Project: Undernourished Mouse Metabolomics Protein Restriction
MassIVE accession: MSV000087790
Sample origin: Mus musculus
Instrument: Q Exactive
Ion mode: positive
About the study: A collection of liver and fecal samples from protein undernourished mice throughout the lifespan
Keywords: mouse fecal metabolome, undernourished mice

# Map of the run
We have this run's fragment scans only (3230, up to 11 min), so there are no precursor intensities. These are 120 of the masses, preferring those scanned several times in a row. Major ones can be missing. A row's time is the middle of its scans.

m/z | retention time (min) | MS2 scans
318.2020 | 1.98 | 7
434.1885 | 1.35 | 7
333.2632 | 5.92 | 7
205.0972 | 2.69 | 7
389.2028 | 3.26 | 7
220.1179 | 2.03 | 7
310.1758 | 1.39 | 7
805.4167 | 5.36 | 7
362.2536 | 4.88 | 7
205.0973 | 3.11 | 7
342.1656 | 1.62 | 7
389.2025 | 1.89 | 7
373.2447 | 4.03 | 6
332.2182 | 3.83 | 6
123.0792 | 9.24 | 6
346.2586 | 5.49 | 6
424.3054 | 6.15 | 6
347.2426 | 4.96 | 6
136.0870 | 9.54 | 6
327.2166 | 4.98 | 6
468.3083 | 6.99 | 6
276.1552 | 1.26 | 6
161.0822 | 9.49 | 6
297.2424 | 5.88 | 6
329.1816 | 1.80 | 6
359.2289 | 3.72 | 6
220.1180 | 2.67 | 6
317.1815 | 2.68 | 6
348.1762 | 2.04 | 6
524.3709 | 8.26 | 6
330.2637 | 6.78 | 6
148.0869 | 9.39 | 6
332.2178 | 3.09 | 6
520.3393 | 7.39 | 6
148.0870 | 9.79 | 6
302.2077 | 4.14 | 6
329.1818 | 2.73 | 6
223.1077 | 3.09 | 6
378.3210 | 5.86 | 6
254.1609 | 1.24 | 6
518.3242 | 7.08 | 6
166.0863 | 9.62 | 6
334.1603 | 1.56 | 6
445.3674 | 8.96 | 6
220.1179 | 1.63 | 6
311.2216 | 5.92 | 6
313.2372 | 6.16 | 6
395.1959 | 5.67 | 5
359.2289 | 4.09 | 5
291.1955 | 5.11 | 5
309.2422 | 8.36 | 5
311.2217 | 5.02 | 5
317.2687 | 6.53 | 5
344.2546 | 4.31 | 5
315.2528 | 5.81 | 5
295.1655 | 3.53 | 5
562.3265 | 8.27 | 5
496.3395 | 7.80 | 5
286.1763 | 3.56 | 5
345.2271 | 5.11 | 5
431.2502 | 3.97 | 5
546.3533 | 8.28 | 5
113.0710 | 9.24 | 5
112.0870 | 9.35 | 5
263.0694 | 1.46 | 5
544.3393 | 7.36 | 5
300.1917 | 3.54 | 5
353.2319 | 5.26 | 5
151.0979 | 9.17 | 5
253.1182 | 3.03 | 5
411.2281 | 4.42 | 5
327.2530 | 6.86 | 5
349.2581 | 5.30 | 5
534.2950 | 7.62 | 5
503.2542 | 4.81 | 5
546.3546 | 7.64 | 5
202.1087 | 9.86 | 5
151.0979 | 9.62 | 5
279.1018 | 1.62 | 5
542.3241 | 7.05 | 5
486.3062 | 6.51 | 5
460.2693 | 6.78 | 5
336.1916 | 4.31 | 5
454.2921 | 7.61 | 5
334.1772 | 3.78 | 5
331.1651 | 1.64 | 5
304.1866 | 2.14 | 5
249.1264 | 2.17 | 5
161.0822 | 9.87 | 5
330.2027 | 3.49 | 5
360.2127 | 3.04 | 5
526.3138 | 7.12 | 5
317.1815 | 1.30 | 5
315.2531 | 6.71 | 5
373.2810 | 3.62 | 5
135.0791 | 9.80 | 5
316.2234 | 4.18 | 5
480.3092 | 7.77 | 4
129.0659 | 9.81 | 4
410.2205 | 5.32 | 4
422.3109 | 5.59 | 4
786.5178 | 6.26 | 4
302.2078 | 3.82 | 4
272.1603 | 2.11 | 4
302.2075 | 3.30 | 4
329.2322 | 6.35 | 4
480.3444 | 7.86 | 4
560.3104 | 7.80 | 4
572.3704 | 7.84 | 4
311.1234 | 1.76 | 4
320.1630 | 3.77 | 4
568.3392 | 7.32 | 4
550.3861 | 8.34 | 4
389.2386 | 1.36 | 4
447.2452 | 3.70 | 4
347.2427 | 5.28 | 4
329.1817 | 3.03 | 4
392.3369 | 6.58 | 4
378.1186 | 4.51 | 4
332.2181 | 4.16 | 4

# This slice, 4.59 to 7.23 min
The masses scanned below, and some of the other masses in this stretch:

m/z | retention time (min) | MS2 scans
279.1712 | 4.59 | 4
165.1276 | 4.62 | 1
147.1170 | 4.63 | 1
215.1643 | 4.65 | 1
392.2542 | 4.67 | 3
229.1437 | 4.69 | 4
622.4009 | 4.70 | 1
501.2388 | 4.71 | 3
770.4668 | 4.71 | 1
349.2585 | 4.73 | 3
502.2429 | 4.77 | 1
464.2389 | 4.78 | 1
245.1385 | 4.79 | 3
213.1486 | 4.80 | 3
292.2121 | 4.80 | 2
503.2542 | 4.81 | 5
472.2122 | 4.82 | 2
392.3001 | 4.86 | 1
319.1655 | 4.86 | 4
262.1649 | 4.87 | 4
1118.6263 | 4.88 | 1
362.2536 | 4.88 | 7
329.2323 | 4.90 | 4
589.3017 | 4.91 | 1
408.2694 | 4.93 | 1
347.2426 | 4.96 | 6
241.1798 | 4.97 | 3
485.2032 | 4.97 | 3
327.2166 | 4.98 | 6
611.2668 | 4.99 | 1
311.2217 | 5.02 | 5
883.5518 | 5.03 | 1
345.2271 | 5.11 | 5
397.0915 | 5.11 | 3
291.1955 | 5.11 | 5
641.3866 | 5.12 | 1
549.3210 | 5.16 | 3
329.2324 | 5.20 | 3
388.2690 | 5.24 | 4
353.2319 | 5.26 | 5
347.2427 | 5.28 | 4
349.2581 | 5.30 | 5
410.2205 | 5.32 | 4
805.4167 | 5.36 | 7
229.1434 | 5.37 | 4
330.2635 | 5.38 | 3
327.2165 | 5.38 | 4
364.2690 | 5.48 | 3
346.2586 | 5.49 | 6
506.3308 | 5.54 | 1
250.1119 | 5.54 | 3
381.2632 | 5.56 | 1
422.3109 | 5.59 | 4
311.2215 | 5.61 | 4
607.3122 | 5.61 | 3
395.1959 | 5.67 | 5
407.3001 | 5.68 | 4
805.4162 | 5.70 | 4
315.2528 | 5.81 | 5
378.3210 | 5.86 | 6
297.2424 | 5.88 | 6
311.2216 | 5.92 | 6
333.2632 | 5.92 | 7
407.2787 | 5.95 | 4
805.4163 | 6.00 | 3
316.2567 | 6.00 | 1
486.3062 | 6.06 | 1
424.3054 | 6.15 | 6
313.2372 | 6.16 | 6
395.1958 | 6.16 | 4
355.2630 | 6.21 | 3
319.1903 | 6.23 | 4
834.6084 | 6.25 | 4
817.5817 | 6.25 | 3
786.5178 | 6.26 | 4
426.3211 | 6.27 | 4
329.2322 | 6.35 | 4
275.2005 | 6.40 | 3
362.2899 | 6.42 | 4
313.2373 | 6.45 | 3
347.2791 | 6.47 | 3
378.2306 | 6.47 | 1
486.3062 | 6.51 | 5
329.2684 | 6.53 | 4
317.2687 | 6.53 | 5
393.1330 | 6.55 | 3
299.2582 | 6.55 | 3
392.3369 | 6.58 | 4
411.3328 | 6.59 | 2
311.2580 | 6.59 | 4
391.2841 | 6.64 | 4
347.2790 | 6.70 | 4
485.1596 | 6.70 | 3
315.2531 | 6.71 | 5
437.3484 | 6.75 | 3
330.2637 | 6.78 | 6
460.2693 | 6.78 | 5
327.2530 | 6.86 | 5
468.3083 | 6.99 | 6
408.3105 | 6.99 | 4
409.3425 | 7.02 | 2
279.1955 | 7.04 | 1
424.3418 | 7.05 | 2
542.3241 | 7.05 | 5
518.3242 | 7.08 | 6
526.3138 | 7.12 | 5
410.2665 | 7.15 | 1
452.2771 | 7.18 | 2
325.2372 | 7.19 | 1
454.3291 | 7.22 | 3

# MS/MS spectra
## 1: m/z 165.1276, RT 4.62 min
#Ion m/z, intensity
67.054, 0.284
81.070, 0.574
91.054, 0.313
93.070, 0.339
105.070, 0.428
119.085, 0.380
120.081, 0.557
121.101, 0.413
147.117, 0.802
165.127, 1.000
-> Mass differences fit H2O to 147.117, C2H6O to 119.085. Small ions: 147.117 C11H15+, 121.101 C9H13+, 120.081 C8H10N+, 119.085 C9H11+, 105.070 C8H9+, 93.070 C7H9+, 91.054 C7H7+, 81.070 C6H9+, 67.054 C5H7+. Commonly read as 120.081 (phenylalanine immonium), 91.054 (benzyl or tropylium), though other structures fit. No formula scored well. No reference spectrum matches.

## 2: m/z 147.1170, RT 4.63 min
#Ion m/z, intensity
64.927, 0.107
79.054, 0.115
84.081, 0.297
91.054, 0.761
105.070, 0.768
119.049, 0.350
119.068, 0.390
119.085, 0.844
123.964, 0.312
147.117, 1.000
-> Mass differences fit C2H4 to 119.085, C3H6 to 105.070, C4H8 to 91.054, C5H8 to 79.054. Small ions: 119.085 C9H11+, 105.070 C8H9+, 91.054 C7H7+, 79.054 C6H7+. Commonly read as 91.054 (benzyl or tropylium), though other structures fit. No formula scored well. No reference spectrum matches.

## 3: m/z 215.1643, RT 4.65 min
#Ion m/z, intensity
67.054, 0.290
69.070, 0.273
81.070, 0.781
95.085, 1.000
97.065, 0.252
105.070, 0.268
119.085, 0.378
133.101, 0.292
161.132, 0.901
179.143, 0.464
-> C12H23O3+; most likely C12H22O3 as [M+H]+. No structure assigned. Estimated probability 0.86.
Annotated peaks: 67.054 C5H7+; 69.070 C5H9+; 81.070 C6H9+; 95.085 C7H11+; 97.065 C6H9O+; 105.070 C8H9+; 119.085 C9H11+; 133.101 C10H13+; 161.132 C12H17+ (3 H2O lost); 179.143 C12H19O+ (2 H2O lost)

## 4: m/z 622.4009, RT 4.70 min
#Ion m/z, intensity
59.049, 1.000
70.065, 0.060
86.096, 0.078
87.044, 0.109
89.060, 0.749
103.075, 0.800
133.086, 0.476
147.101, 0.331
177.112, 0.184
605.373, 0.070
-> [M+NH4]+ of C27H56O14; best candidate, uncertain: COCCOCCOCCOCCOCCOCCOCCOCCOCCOCCOCCOCCOCCO. Estimated probability 0.65.
Chance of each structure for C27H56O14 [M+NH4]+: COCCOCCOCCOCCOCCOCCOCCOCCOCCOCCOCCOCCOCCO: 0.65; not listed: 0.35
Annotated peaks: 59.049 C3H7O+; 87.044 C4H7O2+; 89.060 C4H9O2+; 103.075 C5H11O2+; 133.086 C6H13O3+; 147.101 C7H15O3+; 177.112 C8H17O4+; 605.373 C27H57O14+ (NH3 lost)

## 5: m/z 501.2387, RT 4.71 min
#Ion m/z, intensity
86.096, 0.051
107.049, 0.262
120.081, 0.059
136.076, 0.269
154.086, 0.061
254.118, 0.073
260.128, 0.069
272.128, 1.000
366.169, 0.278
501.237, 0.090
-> Ion formula probably C30H33N2O5+. Estimated probability 0.76.
Annotated peaks: 86.096 C5H12N+; 107.049 C7H7O+; 120.081 C8H10N+; 136.076 C8H10NO+; 154.086 C8H12NO2+; 254.118 C16H16NO2+; 260.128 C15H18NO3+; 272.128 C16H18NO3+; 366.169 C22H24NO4+; 501.237 C30H33N2O5+ (precursor)

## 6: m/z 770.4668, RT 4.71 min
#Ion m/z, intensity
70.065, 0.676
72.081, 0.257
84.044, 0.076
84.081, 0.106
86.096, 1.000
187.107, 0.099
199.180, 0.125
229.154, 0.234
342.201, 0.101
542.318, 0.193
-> Small ions: 86.096 C5H12N+, 84.081 C5H10N+, 84.044 C4H6NO+, 72.081 C4H10N+, 70.065 C4H8N+. Commonly read as 86.096 (leucine or isoleucine immonium), 70.065 (proline immonium), though other structures fit. No formula scored well. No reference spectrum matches.

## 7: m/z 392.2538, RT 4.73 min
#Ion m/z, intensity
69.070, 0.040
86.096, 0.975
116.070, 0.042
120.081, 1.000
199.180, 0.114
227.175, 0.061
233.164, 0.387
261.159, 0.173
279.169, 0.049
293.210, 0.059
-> [M+H]+ of C21H33N3O4; a weak lead is Phe-Leu-Ile, CCC(C)C(NC(=O)C(CC(C)C)NC(=O)C(N)Cc1ccccc1)C(=O)O or something close to it. Estimated probability 0.52.
Annotated peaks: 69.070 C5H9+; 86.096 C5H12N+; 116.070 C5H10NO2+; 120.081 C8H10N+; 199.180 C11H23N2O+; 227.175 C12H23N2O2+; 233.164 C14H21N2O+; 261.159 C15H21N2O2+; 279.169 C15H23N2O3+; 293.210 C18H29O3+ (C3H5N3O lost)

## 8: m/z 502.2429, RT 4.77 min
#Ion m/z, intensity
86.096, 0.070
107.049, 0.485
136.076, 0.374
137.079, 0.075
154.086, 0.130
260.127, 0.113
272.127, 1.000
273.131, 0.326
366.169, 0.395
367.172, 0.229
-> Ion formula probably C30H33N2O5+. What was isolated is the M+1 isotope of that ion. Estimated probability 0.60.

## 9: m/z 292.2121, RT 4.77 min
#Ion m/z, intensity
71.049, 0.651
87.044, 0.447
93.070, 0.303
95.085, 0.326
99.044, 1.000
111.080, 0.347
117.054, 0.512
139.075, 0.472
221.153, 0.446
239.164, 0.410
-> Tentatively the lipid FA 14:1;O3 (C14H26O5, [M+NH4]+). Estimated probability 0.72.
Annotated peaks: 71.049 C4H7O+; 87.044 C4H7O2+; 93.070 C7H9+; 95.085 C7H11+; 99.044 C5H7O2+; 111.080 C7H11O+; 117.054 C5H9O3+; 139.075 C8H11O2+; 221.153 C14H21O2+; 239.164 C14H23O3+ (2 H2O + NH3 lost)

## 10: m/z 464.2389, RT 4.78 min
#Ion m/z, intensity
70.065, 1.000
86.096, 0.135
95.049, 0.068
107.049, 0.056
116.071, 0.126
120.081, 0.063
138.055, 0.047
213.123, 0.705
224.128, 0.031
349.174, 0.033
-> Small ions: 120.081 C8H10N+, 116.071 C5H10NO2+, 107.049 C7H7O+, 95.049 C6H7O+, 86.096 C5H12N+, 70.065 C4H8N+. Commonly read as 70.065 (proline immonium), though other structures fit. Tentative formulas, best first: C23H34N3O7+ 0.47. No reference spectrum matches.

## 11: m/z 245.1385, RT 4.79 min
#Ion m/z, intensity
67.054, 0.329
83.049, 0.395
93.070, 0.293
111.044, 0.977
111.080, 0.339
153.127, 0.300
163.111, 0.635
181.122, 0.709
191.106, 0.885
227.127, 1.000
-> Mass differences fit H2O to 227.127, 3 H2O to 191.106, CH2O2 + H2O to 181.122. Small ions: 153.127 C10H17O+, 111.080 C7H11O+, 111.044 C6H7O2+, 93.070 C7H9+, 83.049 C5H7O+, 67.054 C5H7+. No formula scored well. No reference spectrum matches.

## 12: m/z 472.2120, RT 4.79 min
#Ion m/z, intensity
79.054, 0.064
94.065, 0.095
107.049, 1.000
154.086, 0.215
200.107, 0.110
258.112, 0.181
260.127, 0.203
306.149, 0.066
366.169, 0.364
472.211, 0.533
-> Tentative formulas, best first: C29H30NO5+ 0.76. Top candidate: [M+H]+ of C29H29NO5. If C29H30NO5+: peaks explained: 366.169 C22H24NO4+, 306.149 C20H20NO2+, 260.127 C15H18NO3+, 258.112 C15H16NO3+, 200.107 C13H14NO+, 154.086 C8H12NO2+, 107.049 C7H7O+, 94.065 C6H8N+, 79.054 C6H7+. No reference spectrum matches.

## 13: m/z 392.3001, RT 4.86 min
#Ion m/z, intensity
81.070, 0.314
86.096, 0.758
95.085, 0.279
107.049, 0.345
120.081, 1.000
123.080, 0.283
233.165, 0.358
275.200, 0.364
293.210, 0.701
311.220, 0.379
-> Tentative formulas, best first: C20H42NO6+ 0.72. If C20H42NO6+: peaks explained: 311.220 C18H31O4+, 293.210 C18H29O3+, 275.200 C18H27O2+, 123.080 C8H11O+, 107.049 C7H7O+, 95.085 C7H11+, 81.070 C6H9+. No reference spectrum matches.

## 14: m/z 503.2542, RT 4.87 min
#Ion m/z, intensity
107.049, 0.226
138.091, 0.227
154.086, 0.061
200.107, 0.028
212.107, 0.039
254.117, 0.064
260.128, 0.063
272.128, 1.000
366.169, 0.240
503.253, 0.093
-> Ion formula probably C30H35N2O5+. Estimated probability 0.64.
Annotated peaks: 107.049 C7H7O+; 138.091 C8H12NO+; 154.086 C8H12NO2+; 254.117 C16H16NO2+; 260.128 C15H18NO3+; 272.128 C16H18NO3+; 366.169 C22H24NO4+; 503.253 C30H35N2O5+ (precursor)

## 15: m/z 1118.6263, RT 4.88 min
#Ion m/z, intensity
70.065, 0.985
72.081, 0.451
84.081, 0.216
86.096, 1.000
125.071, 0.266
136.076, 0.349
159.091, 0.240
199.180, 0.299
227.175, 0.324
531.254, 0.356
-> C56H84N11O13+; most likely C56H83N11O13 as [M+H]+. No structure assigned. Estimated probability 0.72.
Chance of each structure for C56H83N11O13 [M+H]+: CC(C)CC(N)C(=O)NC(CC(C)C)C(=O)NC(C(=O)NC(C(=O)NC(Cc1ccc(O)cc1)C(=O)N1CCCC1C(=O)NC(Cc1c[nH]c2ccccc12)C(=O)NC(C(=O)NC(CCC(N)=O)C(=O)O)C(C)O)C(C)C)C(C)C (in silico): 0.16; not listed: 0.84
Annotated peaks: 70.065 C4H8N+; 72.081 C4H10N+; 84.081 C5H10N+; 86.096 C5H12N+; 125.071 C6H9N2O+; 136.076 C8H10NO+; 159.091 C10H11N2+; 199.180 C11H23N2O+; 227.175 C12H23N2O2+

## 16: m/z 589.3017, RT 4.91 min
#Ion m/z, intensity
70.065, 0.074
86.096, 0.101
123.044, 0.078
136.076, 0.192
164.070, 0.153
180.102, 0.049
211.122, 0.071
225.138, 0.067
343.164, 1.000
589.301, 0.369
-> [M+H]+ of C33H40N4O6; best candidate, uncertain: C=CC1=C(C)C(CC2=NC(=Cc3[nH]c(CC4NC(=O)C(C)=C4CC)c(C)c3CCC(=O)O)C(CCC(=O)O)=C2C)NC1=O. Estimated probability 0.62.
Chance of each structure for C33H40N4O6 [M+H]+: C=CC1=C(C)C(CC2=NC(=Cc3[nH]c(CC4NC(=O)C(C)=C4CC)c(C)c3CCC(=O)O)C(CCC(=O)O)=C2C)NC1=O: 0.62; not listed: 0.38
Annotated peaks: 70.065 C4H8N+; 86.096 C5H12N+; 123.044 C7H7O2+; 136.076 C8H10NO+; 164.070 C9H10NO2+; 180.102 C10H14NO2+; 211.122 C14H15N2+; 225.138 C15H17N2+; 343.164 C19H23N2O4+; 589.301 C33H41N4O6+ (precursor)

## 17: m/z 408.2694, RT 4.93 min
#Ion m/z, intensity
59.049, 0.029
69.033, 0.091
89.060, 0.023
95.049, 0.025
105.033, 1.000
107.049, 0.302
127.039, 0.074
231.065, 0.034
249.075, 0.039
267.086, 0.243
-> Small ions: 127.039 C6H7O3+, 107.049 C7H7O+, 69.033 C4H5O+. No formula scored well. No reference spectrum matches.

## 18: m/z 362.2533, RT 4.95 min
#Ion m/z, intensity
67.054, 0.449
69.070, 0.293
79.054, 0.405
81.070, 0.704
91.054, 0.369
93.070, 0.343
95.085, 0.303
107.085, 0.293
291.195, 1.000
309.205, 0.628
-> C18H36NO6+; most likely C18H32O6 as [M+NH4]+. No structure assigned. Estimated probability 1.00.
Chance of each structure for C18H32O6 [M+NH4]+: delta14-10-PhytoF, CCC(O)C=CC1OC(C(O)CCCCCCCC(=O)O)CC1O: 0.12; delta14-9-PhytoF, CCC(O)C=CC(O)C1CC(O)C(CCCCCCCC(=O)O)O1: 0.06; FA 18:2+4O, CCC(O)C1CC(O)C(C=CC(O)CCCCCCCC(=O)O)O1: 0.06; delta10-13-PhytoF, CCC1OC(C(O)C=CC(O)CCCCCCCC(=O)O)CC1O: 0.05; not listed: 0.71
Annotated peaks: 67.054 C5H7+; 69.070 C5H9+; 79.054 C6H7+; 81.070 C6H9+; 91.054 C7H7+; 93.070 C7H9+; 95.085 C7H11+; 107.085 C8H11+; 291.195 C18H27O3+; 309.205 C18H29O4+ (2 H2O + NH3 lost)

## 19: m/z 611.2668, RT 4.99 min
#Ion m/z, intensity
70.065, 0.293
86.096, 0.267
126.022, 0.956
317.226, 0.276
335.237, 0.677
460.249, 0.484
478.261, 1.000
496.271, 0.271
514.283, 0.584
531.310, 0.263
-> C26H47N2O10S2+; most likely C26H43NO10S2 as [M+NH4]+. No structure assigned. Estimated probability 0.83.
Chance of each structure for C26H43NO10S2 [M+NH4]+: CC(CCC(=O)NCCS(=O)(=O)O)C1CCC2C3C(=O)CC4CC(OS(=O)(=O)O)CCC4(C)C3CC(O)C12C (in silico): 0.06; CC(CCC(=O)NCCS(=O)(=O)O)C1CCC2C3C(OS(=O)(=O)O)CC4CC(=O)CCC4(C)C3CC(O)C12C (in silico): 0.04; not listed: 0.90
Annotated peaks: 70.065 C4H8N+; 86.096 C5H12N+; 126.022 C2H8NO3S+; 460.249 C23H40O7S+•; 514.283 C26H44NO7S+ (H3NO3S lost); 531.310 C26H47N2O7S+ (SO3 lost)

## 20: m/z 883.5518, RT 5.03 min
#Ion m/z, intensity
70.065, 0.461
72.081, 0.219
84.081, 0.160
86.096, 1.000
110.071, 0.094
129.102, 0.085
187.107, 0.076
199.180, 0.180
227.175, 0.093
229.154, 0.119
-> Small ions: 129.102 C6H13N2O+, 110.071 C5H8N3+, 86.096 C5H12N+, 84.081 C5H10N+, 72.081 C4H10N+, 70.065 C4H8N+. Commonly read as 86.096 (leucine or isoleucine immonium), 84.081 (lysine or pipecolate immonium), 70.065 (proline immonium), though other structures fit. No formula scored well. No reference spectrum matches.

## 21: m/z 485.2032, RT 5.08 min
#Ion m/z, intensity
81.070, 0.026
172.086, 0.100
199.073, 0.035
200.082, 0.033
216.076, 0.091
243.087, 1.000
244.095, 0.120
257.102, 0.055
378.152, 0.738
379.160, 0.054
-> Small ions: 172.086 C10H10N3+. Tentative formulas, best first: C24H29N4O7+ 0.15. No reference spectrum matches.

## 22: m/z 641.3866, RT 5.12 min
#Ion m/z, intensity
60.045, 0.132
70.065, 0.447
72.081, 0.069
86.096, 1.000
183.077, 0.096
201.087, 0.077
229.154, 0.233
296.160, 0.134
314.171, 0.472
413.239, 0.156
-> C30H53N6O9+; most likely C30H52N6O9 as [M+H]+. No structure assigned. Estimated probability 0.80.
Annotated peaks: 60.045 C2H6NO+; 70.065 C4H8N+; 72.081 C4H10N+; 86.096 C5H12N+; 183.077 C8H11N2O3+; 229.154 C11H21N2O3+; 296.160 C14H22N3O4+; 314.171 C14H24N3O5+; 413.239 C19H33N4O6+

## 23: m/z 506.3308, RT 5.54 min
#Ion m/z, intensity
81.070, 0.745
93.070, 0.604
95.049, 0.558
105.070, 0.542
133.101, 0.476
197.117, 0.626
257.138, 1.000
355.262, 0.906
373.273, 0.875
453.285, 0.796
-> Small ions: 133.101 C10H13+, 105.070 C8H9+, 95.049 C6H7O+, 93.070 C7H9+, 81.070 C6H9+. Tentative formulas, best first: C25H48NO9+ 0.36. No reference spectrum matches.

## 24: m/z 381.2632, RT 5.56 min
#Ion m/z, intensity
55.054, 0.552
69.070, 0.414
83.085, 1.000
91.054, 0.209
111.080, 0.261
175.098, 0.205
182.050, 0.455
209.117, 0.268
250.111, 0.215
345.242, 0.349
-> Ion formula probably C22H37O5+. Estimated probability 0.71.
Chance of each structure for C22H36O5 [M+H]+: Limaprost, CCCCC(C)CC(O)C=CC1C(O)CC(=O)C1CCCCC=CC(=O)O: 0.12; not listed: 0.88
Annotated peaks: 55.054 C4H7+; 69.070 C5H9+; 83.085 C6H11+; 91.054 C7H7+; 111.080 C7H11O+; 209.117 C12H17O3+; 345.242 C22H33O3+ (2 H2O lost)

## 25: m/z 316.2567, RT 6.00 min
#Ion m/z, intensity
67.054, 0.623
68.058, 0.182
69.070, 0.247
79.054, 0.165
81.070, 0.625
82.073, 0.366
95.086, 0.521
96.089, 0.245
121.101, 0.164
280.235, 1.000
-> Ion formula probably C18H35O4+. What was isolated is the M+1 isotope of that ion. Estimated probability 0.72.

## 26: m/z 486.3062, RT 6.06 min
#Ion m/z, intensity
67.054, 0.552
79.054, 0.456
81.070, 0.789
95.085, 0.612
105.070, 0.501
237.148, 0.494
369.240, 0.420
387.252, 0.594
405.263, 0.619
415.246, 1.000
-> C25H44NO8+; most likely C25H40O8 as [M+NH4]+. No structure assigned. Estimated probability 0.93.
Annotated peaks: 67.054 C5H7+; 79.054 C6H7+; 81.070 C6H9+; 95.085 C7H11+; 105.070 C8H9+; 237.148 C14H21O3+; 387.252 C24H35O4+; 405.263 C24H37O5+

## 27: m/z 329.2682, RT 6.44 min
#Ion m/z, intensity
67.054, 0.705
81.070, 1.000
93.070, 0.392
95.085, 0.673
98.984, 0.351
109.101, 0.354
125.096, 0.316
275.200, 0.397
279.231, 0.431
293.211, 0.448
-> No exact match. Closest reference: FA 18:1;O2 ([M+H]+ 315.2530), shifted by +14.0157 (+CH2). Formula C19H36O4, [M+H]+. The formula is firmer than the structure.
Annotated peaks: 67.054 C5H7+; 81.070 C6H9+; 93.070 C7H9+; 95.085 C7H11+; 109.101 C8H13+; 125.096 C8H13O+; 279.231 C18H31O2+

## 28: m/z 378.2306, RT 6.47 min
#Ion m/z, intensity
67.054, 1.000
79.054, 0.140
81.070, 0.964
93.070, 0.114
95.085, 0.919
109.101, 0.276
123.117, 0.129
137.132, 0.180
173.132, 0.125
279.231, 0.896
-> C18H36NO5S+; most likely C18H32O5S as [M+NH4]+. No structure assigned. Estimated probability 0.80.
Annotated peaks: 67.054 C5H7+; 79.054 C6H7+; 81.070 C6H9+; 93.070 C7H9+; 95.085 C7H11+; 109.101 C8H13+; 123.117 C9H15+; 137.132 C10H17+; 173.132 C13H17+; 279.231 C18H31O2+

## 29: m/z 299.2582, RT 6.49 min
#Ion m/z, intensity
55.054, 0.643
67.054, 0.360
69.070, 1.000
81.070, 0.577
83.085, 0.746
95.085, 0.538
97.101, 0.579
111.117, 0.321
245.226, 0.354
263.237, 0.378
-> Composition C18H35O3+; not identified further. Estimated probability 1.00.
Annotated peaks: 55.054 C4H7+; 67.054 C5H7+; 69.070 C5H9+; 81.070 C6H9+; 83.085 C6H11+; 95.085 C7H11+; 97.101 C7H13+; 111.117 C8H15+; 245.226 C18H29+ (3 H2O lost); 263.237 C18H31O+ (2 H2O lost)

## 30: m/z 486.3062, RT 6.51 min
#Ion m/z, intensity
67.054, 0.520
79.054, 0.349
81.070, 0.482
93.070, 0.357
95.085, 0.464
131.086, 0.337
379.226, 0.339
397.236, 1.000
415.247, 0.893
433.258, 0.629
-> C25H44NO8+; most likely C25H40O8 as [M+NH4]+. No structure assigned. Estimated probability 0.96.
Annotated peaks: 67.054 C5H7+; 79.054 C6H7+; 81.070 C6H9+; 93.070 C7H9+; 95.085 C7H11+; 131.086 C10H11+; 397.236 C25H33O4+; 415.247 C25H35O5+; 433.258 C25H37O6+ (2 H2O + NH3 lost)

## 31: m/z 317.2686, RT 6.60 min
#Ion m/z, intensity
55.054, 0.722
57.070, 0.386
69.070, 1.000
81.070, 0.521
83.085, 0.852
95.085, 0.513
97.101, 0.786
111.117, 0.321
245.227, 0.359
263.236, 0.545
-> Formula C18H36O4, ion [M+H]+. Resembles 9,10-Dihydroxystearic acid (CCCCCCCCC(O)C(O)CCCCCCCC(=O)O) but not peak for peak; possibly an isomer. The spectrum does not place double bonds or branches.
Annotated peaks: 55.054 C4H7+; 57.070 C4H9+; 69.070 C5H9+; 81.070 C6H9+; 83.085 C6H11+; 95.085 C7H11+; 97.101 C7H13+; 263.236 C18H31O+ (3 H2O lost)

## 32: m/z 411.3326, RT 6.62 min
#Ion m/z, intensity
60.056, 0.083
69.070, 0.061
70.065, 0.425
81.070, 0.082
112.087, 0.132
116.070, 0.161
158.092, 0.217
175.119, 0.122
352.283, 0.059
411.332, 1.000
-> FA 16:1 amide of arginine, C22H42N4O3, [M+H]+ (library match).
Annotated peaks: 69.070 C5H9+; 70.065 C4H8N+; 81.070 C6H9+; 112.087 C5H10N3+; 116.070 C5H10NO2+; 158.092 C6H12N3O2+; 175.119 C6H15N4O2+; 411.332 C22H43N4O3+ (precursor)

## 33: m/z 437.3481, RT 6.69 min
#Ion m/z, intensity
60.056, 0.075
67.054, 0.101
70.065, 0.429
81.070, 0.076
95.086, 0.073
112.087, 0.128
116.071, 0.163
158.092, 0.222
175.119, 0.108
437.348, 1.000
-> C24H45N4O3+; most likely C24H44N4O3 as [M+H]+. No structure assigned. Estimated probability 0.98.
Annotated peaks: 67.054 C5H7+; 70.065 C4H8N+; 81.070 C6H9+; 95.086 C7H11+; 112.087 C5H10N3+; 116.071 C5H10NO2+; 158.092 C6H12N3O2+; 175.119 C6H15N4O2+; 437.348 C24H45N4O3+ (precursor)

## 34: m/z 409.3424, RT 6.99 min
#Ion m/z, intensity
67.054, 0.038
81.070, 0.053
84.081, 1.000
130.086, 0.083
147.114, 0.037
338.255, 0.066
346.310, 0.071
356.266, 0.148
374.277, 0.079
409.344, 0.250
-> Level 3: C24H44N2O3 | [M+H]+ | FA 18:2 amide of lysine or isomer.
Annotated peaks: 67.054 C5H7+; 81.070 C6H9+; 84.081 C5H10N+; 130.086 C6H12NO2+; 409.344 C24H45N2O3+ (precursor)

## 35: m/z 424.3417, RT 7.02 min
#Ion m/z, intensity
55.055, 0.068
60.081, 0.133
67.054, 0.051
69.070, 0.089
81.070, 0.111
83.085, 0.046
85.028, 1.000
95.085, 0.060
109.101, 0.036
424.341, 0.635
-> Composition C25H46NO4+; not identified further. Estimated probability 1.00.
Annotated peaks: 55.055 C4H7+; 60.081 C3H10N+; 67.054 C5H7+; 69.070 C5H9+; 81.070 C6H9+; 83.085 C6H11+; 85.028 C4H5O2+; 95.085 C7H11+; 424.341 C25H46NO4+ (precursor)

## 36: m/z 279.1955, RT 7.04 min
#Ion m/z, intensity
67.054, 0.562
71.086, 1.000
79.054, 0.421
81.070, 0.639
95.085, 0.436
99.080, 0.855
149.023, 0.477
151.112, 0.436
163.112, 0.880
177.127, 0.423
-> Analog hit: FA 18:3;O | [M+H]+ | delta -16.0313 | -CH4. Likely C17H26O3, observed as [M+H]+. The link is tentative.
Annotated peaks: 67.054 C5H7+; 71.086 C5H11+; 79.054 C6H7+; 81.070 C6H9+; 95.085 C7H11+; 99.080 C6H11O+; 151.112 C10H15O+; 163.112 C11H15O+; 177.127 C12H17O+

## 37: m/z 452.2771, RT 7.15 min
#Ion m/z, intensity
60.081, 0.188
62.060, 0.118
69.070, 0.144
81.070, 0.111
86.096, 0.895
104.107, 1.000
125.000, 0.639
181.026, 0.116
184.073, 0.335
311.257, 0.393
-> Composition C21H43NO7P+; not identified further. Estimated probability 0.99. Likely class: Glycerophospholipids.
Annotated peaks: 60.081 C3H10N+; 62.060 C2H8NO+; 69.070 C5H9+; 81.070 C6H9+; 86.096 C5H12N+; 104.107 C5H14NO+; 125.000 C2H6O4P+; 181.026 C5H10O5P+; 184.073 C5H15NO4P+; 311.257 C19H35O3+

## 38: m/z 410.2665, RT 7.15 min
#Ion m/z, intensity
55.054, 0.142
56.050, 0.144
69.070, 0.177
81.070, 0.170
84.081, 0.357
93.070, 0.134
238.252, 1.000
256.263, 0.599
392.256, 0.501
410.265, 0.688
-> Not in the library, but it fragments like LPE O-18:2 offset by -54.0470 = -C4H6. So [M+H]+ of C19H40NO6P. The link is tentative.
Annotated peaks: 55.054 C4H7+; 56.050 C3H6N+; 69.070 C5H9+; 81.070 C6H9+; 84.081 C5H10N+; 93.070 C7H9+; 238.252 C16H32N+; 256.263 C16H34NO+; 392.256 C19H39NO5P+ (H2O lost); 410.265 C19H41NO6P+ (precursor)

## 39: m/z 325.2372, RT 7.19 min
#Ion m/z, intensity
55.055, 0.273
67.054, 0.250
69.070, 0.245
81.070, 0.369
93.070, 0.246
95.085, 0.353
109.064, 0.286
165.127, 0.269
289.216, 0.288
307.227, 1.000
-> C19H33O4+; most likely C19H32O4 as [M+H]+. No structure assigned. Estimated probability 0.90.
Annotated peaks: 55.055 C4H7+; 67.054 C5H7+; 69.070 C5H9+; 81.070 C6H9+; 93.070 C7H9+; 95.085 C7H11+; 109.064 C7H9O+; 165.127 C11H17O+; 289.216 C19H29O2+ (2 H2O lost); 307.227 C19H31O3+ (H2O lost)

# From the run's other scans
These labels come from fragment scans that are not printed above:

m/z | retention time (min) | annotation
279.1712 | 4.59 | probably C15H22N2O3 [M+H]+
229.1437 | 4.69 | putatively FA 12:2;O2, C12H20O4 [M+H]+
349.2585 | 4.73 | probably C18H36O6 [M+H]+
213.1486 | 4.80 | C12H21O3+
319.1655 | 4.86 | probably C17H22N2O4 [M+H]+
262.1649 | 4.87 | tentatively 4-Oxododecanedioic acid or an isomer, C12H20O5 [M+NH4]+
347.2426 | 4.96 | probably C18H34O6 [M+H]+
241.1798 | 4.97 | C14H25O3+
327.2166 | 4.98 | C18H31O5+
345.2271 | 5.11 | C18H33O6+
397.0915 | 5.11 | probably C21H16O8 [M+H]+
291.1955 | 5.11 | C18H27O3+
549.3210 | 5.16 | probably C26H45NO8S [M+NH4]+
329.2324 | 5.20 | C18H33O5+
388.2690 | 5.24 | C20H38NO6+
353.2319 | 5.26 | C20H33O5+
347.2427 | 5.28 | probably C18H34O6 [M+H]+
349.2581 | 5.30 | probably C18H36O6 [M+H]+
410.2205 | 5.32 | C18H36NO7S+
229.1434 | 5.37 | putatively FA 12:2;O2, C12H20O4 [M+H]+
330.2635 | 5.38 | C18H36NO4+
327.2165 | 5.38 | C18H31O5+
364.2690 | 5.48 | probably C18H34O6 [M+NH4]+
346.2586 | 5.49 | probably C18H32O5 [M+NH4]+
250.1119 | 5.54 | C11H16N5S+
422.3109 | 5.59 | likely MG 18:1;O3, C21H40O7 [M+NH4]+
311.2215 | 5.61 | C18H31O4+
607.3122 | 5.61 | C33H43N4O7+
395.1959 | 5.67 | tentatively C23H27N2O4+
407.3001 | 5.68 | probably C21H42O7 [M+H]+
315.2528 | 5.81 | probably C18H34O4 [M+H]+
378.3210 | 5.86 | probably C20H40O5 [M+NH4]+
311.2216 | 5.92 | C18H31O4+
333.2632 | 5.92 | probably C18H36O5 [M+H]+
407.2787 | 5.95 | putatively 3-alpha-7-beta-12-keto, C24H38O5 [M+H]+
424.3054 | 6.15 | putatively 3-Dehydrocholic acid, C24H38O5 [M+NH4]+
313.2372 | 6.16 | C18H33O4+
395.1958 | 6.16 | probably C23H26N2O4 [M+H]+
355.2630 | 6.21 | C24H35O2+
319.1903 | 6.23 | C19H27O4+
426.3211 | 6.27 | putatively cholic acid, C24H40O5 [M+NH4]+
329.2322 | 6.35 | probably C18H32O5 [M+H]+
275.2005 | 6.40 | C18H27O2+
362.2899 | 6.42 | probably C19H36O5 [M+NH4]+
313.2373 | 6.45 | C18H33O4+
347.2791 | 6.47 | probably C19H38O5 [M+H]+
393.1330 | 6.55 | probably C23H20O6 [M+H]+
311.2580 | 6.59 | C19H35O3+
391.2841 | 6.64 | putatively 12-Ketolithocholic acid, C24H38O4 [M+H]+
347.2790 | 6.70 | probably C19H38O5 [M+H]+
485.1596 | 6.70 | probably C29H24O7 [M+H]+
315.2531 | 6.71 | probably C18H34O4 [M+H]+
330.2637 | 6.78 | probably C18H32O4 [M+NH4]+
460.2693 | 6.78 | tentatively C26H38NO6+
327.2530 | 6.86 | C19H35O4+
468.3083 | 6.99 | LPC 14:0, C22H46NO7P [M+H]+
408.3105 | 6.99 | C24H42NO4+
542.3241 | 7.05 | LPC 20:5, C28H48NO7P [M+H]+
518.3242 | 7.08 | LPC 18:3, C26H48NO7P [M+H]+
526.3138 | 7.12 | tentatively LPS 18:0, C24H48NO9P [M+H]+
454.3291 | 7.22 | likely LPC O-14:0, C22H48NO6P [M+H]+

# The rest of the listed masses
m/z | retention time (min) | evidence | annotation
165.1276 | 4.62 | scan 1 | not assigned
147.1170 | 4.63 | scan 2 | not assigned
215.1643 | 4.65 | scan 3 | probably C12H22O3 [M+H]+
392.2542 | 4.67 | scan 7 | tentatively Phe-Leu-Ile or an isomer, C21H33N3O4 [M+H]+
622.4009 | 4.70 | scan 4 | tentatively COCCOCCOCCOCCOCCOCCOCCOCCOCCOCCOCCOCCOCCO, C27H56O14 [M+NH4]+, usually a lab contaminant
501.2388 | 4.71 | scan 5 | tentatively C30H33N2O5+
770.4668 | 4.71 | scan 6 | not assigned
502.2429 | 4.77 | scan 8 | perhaps an isotope peak of C30H33N2O5+
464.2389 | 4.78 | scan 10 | not assigned
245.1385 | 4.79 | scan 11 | not assigned
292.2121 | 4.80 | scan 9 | tentatively FA 14:1;O3, C14H26O5 [M+NH4]+
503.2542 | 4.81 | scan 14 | tentatively C30H35N2O5+
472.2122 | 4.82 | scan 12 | not assigned
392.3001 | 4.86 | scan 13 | not assigned
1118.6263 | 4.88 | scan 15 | probably C56H83N11O13 [M+H]+
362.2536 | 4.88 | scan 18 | probably C18H32O6 [M+NH4]+
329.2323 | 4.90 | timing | probably [M+H-H2O]+ of the molecule that gives 347.2426 (C18H34O6)
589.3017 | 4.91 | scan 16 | tentatively C=CC1=C(C)C(CC2=NC(=Cc3[nH]c(CC4NC(=O)C(C)=C4CC)c(C)c3CCC(=O)O)C(CCC(=O)O)=C2C)NC1=O, C33H40N4O6 [M+H]+
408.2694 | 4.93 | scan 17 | not assigned
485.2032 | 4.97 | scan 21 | not assigned
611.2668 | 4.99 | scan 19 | probably C26H43NO10S2 [M+NH4]+
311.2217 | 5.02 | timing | probably [M+H-2H2O]+ of the molecule that gives 347.2426 (C18H34O6)
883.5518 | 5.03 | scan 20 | not assigned
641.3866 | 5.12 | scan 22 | probably C30H52N6O9 [M+H]+
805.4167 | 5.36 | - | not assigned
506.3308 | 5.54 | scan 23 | not assigned
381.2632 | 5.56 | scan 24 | tentatively C22H37O5+
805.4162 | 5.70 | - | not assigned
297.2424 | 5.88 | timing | probably [M+H-H2O]+ of the molecule that gives 315.2528 (C18H34O4)
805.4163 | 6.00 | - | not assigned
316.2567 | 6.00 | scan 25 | perhaps an isotope peak of C18H35O4+
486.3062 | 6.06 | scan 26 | probably C25H40O8 [M+NH4]+
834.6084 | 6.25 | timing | probably [2M+NH4]+ of the molecule that gives 426.3211 (putatively cholic acid)
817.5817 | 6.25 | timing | probably [2M+H]+ of the molecule that gives 426.3211 (putatively cholic acid)
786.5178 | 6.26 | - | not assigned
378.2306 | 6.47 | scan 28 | probably C18H32O5S [M+NH4]+
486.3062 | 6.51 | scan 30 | probably C25H40O8 [M+NH4]+
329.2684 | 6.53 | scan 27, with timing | probably [M+H-H2O]+ of the molecule that gives 347.2791 (C19H38O5)
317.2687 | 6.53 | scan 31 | tentatively 9,10-Dihydroxystearic acid or an isomer, C18H36O4 [M+H]+
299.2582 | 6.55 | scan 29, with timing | probably [M+H-H2O]+ of the molecule that gives 317.2687 (tentatively 9,10-Dihydroxystearic acid or an isomer)
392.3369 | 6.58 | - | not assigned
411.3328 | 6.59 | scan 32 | putatively FA 16:1 amide of arginine, C22H42N4O3 [M+H]+
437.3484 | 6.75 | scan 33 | probably C24H44N4O3 [M+H]+
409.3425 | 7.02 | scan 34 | tentatively FA 18:2 amide of lysine or an isomer, C24H44N2O3 [M+H]+
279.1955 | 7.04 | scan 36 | probably C17H26O3 [M+H]+
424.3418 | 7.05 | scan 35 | C25H46NO4+
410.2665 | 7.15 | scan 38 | probably C19H40NO6P [M+H]+
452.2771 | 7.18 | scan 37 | C21H43NO7P+
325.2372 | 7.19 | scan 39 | probably C19H32O4 [M+H]+

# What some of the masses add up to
- At 4.96 min, 3 masses probably come from one molecule, C18H34O6: 347.2426 [M+H]+, 329.2323 [M+H-H2O]+ and 311.2217 [M+H-2H2O]+.
- At 5.81 min, 2 masses probably come from one molecule, C18H34O4: 315.2528 [M+H]+ and 297.2424 [M+H-H2O]+.
- At 6.27 min, 3 masses probably come from one molecule, putatively cholic acid (C24H40O5): 426.3211 [M+NH4]+, 817.5817 [2M+H]+ and 834.6084 [2M+NH4]+.
- At 6.47 min, 2 masses probably come from one molecule, C19H38O5: 347.2791 [M+H]+ and 329.2684 [M+H-H2O]+.
- At 6.53 min, 2 masses probably come from one molecule, tentatively 9,10-Dihydroxystearic acid or an isomer (C18H36O4): 317.2687 [M+H]+ and 299.2582 [M+H-H2O]+.